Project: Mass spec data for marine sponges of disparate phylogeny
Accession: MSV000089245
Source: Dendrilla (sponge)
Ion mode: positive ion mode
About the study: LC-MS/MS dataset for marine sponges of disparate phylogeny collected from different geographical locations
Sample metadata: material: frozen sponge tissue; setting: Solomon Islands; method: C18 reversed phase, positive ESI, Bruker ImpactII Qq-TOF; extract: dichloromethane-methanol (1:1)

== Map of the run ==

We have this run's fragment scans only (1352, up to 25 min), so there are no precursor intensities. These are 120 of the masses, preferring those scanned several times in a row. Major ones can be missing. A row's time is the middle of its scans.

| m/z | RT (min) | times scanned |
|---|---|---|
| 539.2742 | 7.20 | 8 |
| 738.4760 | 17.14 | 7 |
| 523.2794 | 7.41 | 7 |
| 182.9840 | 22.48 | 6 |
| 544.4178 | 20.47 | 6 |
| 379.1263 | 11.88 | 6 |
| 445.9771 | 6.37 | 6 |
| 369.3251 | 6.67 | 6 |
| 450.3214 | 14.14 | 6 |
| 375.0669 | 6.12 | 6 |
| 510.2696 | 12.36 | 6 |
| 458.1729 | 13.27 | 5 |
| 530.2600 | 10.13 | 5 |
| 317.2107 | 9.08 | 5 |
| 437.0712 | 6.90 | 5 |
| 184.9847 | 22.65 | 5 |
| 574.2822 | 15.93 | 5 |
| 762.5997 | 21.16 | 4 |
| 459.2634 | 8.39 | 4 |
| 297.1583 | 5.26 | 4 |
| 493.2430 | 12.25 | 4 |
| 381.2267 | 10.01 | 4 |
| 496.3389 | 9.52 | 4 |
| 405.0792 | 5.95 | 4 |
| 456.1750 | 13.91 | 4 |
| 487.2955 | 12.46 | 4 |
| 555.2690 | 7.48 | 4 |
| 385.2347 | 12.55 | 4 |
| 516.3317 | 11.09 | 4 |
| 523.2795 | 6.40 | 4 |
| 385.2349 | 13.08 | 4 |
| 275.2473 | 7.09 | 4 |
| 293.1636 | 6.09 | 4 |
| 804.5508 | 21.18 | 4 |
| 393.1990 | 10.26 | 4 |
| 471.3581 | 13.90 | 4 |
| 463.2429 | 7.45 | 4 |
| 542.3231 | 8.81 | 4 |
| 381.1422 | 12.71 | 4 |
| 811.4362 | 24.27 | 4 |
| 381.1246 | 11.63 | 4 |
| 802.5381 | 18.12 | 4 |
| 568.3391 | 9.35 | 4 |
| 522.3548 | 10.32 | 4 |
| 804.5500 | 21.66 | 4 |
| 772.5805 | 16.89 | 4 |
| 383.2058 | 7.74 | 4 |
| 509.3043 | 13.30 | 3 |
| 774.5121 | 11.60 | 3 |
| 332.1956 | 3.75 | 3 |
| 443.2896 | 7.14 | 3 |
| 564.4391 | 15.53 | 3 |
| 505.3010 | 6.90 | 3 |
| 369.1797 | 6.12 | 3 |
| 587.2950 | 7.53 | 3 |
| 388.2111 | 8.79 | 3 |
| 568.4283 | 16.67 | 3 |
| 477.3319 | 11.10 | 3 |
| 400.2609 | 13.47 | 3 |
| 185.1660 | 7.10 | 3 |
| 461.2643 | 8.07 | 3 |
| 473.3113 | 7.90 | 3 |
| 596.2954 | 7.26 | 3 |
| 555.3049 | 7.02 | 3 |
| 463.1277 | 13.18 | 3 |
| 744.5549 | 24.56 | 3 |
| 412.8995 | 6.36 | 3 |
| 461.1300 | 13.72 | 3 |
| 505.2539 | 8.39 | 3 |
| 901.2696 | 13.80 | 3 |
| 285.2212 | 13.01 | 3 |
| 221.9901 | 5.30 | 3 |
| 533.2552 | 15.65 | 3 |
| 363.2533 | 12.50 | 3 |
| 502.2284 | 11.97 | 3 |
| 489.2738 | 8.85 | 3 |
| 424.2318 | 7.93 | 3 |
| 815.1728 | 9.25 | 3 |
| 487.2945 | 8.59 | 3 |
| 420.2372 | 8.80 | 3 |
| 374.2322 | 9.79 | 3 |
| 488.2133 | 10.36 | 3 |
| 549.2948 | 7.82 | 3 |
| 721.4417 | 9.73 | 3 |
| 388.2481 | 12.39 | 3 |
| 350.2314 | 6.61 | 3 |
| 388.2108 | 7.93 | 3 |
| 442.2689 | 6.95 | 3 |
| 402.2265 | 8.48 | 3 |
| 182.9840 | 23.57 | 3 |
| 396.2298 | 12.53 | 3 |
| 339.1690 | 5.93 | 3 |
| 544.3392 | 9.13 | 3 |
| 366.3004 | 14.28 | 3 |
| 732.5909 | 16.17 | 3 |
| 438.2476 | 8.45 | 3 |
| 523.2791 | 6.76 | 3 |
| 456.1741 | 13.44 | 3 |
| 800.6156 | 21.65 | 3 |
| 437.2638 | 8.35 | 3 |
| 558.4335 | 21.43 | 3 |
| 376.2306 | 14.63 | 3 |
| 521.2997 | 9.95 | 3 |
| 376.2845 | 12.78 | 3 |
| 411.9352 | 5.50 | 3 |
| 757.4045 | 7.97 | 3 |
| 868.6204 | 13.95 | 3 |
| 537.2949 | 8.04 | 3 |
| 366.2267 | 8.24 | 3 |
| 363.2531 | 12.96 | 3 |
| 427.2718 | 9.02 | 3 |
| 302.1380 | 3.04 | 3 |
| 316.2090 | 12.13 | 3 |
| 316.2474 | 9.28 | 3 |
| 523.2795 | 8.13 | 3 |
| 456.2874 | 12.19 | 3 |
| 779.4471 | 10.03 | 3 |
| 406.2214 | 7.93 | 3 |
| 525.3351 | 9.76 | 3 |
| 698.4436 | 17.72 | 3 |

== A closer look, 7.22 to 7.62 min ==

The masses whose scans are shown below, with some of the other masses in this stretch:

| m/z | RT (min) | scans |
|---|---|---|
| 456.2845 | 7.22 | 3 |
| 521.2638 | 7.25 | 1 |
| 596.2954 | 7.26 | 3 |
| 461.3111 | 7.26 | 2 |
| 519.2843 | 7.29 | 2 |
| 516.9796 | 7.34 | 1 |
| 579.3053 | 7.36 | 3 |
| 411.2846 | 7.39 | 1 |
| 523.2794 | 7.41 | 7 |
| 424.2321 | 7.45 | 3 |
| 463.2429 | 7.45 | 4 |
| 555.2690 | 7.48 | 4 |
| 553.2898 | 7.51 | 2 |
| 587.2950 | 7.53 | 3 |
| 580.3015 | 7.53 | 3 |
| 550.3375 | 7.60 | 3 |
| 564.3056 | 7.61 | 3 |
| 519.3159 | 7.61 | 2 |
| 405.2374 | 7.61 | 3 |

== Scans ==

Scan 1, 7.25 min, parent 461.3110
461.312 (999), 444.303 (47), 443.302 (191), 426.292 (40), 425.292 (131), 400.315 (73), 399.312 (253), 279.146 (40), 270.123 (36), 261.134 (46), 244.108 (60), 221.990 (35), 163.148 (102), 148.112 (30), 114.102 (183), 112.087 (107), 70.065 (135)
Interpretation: Assigned ions: 443.302 C25H39N4O3+, 399.312 C24H39N4O+, 114.102 C5H12N3+, 70.065 C4H8N+. C25H41N4O4+; most likely C25H40N4O4 as [M+H]+. No structure assigned. Confidence 0.78.

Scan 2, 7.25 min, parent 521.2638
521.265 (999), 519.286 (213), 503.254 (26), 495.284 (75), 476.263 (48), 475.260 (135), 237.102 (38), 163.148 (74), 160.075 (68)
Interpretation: Fragment formulas: 503.254 C30H35N2O5+, 475.260 C29H35N2O4+, 237.102 C15H13N2O+, 163.148 C12H19+, 160.075 C10H10NO+. Ion formula probably C30H37N2O6+. Confidence 0.51.
Chance of each structure for C30H36N2O6 [M+H]+: CC(C)C1=CC23CCC4C(C)(C(=O)O)CCCC4(C)C2CC1C1C(=O)N(c2cccc([N+](=O)[O-])c2)C(=O)C13: 42% | something else: 58%

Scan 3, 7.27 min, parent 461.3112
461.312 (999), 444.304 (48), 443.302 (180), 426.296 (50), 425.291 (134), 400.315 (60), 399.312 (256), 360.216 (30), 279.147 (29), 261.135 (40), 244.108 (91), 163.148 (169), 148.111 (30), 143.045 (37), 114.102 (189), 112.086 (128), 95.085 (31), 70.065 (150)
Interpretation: Peaks explained: 399.312 C24H39N4O+, 114.102 C5H12N3+. C25H41N4O4+; most likely C25H40N4O4 as [M+H]+. No structure assigned. Confidence 0.78.

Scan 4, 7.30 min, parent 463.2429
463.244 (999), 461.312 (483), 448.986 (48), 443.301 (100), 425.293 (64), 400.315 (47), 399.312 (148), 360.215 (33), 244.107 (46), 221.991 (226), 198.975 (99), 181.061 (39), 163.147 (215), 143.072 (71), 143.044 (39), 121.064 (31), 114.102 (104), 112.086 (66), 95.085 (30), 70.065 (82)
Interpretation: Low-mass fragments fit 163.147 C12H19+, 143.044 C5H7N2O3+, 70.065 C4H8N+. Commonly read as 70.065 (proline immonium), though other structures fit.

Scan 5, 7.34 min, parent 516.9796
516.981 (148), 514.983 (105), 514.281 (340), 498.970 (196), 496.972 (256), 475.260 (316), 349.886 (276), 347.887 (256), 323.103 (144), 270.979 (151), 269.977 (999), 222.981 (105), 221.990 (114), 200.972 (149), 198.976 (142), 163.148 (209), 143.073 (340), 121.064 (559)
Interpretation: Reads as inorganic or metal-containing ion. Confidence 0.80.

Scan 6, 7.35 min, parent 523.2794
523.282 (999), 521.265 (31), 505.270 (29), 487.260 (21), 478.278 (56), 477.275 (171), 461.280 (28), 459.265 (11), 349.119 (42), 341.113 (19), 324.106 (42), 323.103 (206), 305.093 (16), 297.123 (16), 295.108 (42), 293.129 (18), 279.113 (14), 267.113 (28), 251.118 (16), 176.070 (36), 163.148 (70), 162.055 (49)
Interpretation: Ranked ion formulas (unconfirmed): C30H39N2O6+, score 0.74. If right, neutral C30H38N2O6, [M+H]+. Assuming C30H39N2O6+: assigned product ions: 477.275 C29H37N2O4+, 323.103 C18H15N2O4+, 163.148 C12H19+. Neutral losses: H2O to 505.270, 2 H2O to 487.260, CH2O2 to 477.275.

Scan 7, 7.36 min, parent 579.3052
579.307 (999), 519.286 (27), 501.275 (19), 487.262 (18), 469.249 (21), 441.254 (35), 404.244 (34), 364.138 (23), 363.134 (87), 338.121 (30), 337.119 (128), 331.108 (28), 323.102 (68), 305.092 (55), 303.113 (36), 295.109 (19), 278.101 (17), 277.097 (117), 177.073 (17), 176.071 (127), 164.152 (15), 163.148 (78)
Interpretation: Neutral losses: C2H4O2 to 519.286. Low-mass fragments fit 163.148 C12H19+.

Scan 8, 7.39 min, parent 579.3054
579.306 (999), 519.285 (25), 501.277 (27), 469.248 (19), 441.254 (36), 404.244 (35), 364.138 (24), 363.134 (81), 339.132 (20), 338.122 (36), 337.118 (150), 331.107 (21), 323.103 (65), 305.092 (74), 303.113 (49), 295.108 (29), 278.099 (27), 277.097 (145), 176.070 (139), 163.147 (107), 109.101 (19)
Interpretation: Neutral losses: C2H4O2 to 519.285. Low-mass fragments fit 109.101 C8H13+.

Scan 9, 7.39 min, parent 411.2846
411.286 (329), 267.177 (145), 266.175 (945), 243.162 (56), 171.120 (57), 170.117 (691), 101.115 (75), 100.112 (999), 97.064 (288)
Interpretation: Peaks explained: 266.175 C15H24NO3+, 170.117 C9H16NO2+, 100.112 C6H14N+. Ion formula probably C22H39N2O5+. Confidence 0.66.

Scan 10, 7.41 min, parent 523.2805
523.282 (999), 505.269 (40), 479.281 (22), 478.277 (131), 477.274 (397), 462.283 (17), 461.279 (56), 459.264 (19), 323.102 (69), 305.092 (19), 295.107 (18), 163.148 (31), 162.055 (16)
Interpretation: Neutral losses: CH2O2 to 477.274. Low-mass fragments fit 163.148 C12H19+.

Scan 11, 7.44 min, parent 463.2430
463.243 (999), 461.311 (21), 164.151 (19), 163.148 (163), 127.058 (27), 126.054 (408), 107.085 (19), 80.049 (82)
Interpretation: Ranked ion formulas (unconfirmed): C24H35N2O7+, score 0.26. Low-mass fragments fit 163.148 C12H19+.

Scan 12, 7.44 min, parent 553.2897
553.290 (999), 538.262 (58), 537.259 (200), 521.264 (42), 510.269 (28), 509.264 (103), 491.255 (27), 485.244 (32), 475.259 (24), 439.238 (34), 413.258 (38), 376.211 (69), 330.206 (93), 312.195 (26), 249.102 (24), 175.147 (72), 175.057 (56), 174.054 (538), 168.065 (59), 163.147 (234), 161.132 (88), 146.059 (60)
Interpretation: Fragment formulas: 537.259 C30H37N2O7+, 174.054 C10H8NO2+, 163.147 C12H19+. Ion formula probably C31H41N2O7+. Confidence 0.63.

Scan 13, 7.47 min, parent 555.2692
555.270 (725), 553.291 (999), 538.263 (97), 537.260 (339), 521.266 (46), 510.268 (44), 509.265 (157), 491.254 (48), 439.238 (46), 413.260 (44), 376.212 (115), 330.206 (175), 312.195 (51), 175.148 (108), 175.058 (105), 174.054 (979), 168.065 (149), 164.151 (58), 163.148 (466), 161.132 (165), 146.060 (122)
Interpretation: Neutral losses: H2O to 537.260, CH2O2 to 509.265. Low-mass fragments fit 163.148 C12H19+, 161.132 C12H17+.

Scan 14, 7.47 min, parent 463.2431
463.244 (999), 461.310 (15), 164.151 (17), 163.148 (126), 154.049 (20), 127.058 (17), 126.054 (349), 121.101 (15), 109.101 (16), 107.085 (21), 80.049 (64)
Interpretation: Ranked ion formulas (unconfirmed): C24H35N2O7+, score 0.78. If right, neutral C24H34N2O7, [M+H]+. Assuming C24H35N2O7+: fragment formulas: 163.148 C12H19+, 126.054 C6H8NO2+.

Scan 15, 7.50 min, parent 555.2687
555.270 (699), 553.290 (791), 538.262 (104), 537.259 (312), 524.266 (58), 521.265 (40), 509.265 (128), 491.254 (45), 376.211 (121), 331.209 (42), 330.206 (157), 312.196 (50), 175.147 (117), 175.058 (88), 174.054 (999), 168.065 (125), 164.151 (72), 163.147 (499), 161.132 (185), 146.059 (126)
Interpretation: Neutral losses: H2O to 537.259, CH2O2 to 509.265.

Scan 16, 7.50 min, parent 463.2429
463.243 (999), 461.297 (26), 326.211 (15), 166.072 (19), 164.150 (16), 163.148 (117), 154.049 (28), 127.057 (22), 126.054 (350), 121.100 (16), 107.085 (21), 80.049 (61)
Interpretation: Ranked ion formulas (unconfirmed): C24H35N2O7+, score 0.41. Low-mass fragments fit 163.148 C12H19+, 107.085 C8H11+, 80.049 C5H6N+.

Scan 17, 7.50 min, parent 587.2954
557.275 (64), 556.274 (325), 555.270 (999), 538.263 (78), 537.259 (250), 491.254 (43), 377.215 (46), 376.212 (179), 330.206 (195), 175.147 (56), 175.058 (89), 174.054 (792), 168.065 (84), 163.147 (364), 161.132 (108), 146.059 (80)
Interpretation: Neutral losses: CH4O to 555.270. Low-mass fragments fit 161.132 C12H17+.

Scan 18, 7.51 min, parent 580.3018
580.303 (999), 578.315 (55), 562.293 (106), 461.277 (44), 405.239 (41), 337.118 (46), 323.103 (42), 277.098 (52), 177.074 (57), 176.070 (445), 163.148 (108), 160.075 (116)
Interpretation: Fragment formulas: 562.293 C33H36N7O2+, 176.070 C10H10NO2+, 163.148 C12H19+, 160.075 C10H10NO+. Ion formula probably C33H38N7O3+. Confidence 0.62.

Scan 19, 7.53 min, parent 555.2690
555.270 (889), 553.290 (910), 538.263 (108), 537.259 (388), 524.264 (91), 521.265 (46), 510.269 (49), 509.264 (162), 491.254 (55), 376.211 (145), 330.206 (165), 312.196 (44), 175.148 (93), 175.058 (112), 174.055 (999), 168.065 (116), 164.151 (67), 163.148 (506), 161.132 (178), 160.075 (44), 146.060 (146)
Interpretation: Neutral losses: H2O to 537.259, CH2O2 to 509.264. Low-mass fragments fit 163.148 C12H19+, 161.132 C12H17+.

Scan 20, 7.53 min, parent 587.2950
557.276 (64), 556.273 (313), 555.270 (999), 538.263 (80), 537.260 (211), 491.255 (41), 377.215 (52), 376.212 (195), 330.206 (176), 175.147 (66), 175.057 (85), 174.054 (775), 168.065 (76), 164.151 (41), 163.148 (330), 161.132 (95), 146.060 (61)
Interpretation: Neutral losses: CH4O to 555.270. Low-mass fragments fit 163.148 C12H19+, 161.132 C12H17+.

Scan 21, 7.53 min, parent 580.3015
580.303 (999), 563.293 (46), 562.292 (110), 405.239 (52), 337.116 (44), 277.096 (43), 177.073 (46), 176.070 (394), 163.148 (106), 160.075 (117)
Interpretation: Peaks explained: 562.292 C33H36N7O2+, 176.070 C10H10NO2+, 163.148 C12H19+, 160.075 C10H10NO+. Ion formula probably C33H38N7O3+. Confidence 0.62.

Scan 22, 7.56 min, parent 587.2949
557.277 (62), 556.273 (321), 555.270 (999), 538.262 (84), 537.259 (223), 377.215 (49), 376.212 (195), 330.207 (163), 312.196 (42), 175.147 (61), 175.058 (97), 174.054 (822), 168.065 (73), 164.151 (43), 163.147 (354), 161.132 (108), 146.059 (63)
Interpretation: Neutral losses: CH4O to 555.270. Low-mass fragments fit 161.132 C12H17+.

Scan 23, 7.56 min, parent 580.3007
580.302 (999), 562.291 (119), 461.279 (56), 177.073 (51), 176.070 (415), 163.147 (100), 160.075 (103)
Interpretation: Assigned product ions: 562.291 C33H36N7O2+, 176.070 C10H10NO2+. Ion formula probably C33H38N7O3+. Confidence 0.62.

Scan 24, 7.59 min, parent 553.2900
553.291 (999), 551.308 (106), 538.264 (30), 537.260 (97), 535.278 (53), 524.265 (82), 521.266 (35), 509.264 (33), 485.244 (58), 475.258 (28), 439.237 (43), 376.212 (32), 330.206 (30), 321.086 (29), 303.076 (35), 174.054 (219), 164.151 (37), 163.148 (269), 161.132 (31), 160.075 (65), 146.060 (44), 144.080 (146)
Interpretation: Peaks explained: 174.054 C10H8NO2+, 163.148 C12H19+. Ion formula probably C31H41N2O7+. Confidence 0.63.

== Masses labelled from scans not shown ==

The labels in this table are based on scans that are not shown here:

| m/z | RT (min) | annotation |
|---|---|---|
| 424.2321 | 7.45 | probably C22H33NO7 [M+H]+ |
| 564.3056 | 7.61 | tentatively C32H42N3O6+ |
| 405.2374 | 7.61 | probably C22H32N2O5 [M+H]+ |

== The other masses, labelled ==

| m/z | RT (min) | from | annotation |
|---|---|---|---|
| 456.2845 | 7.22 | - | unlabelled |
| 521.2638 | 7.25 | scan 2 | tentatively C30H37N2O6+ |
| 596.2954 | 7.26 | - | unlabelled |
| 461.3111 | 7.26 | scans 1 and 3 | probably C25H40N4O4 [M+H]+ |
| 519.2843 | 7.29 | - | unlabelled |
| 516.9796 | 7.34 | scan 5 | probably an inorganic or metal-containing ion |
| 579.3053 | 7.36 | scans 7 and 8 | unlabelled |
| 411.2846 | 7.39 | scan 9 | tentatively C22H39N2O5+ |
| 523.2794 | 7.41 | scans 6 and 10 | unlabelled |
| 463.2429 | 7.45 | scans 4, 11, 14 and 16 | unlabelled |
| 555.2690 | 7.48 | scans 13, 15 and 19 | unlabelled |
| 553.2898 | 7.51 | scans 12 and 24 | tentatively C31H41N2O7+ |
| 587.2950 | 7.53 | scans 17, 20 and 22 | unlabelled |
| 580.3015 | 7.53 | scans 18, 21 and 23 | tentatively C33H38N7O3+ |
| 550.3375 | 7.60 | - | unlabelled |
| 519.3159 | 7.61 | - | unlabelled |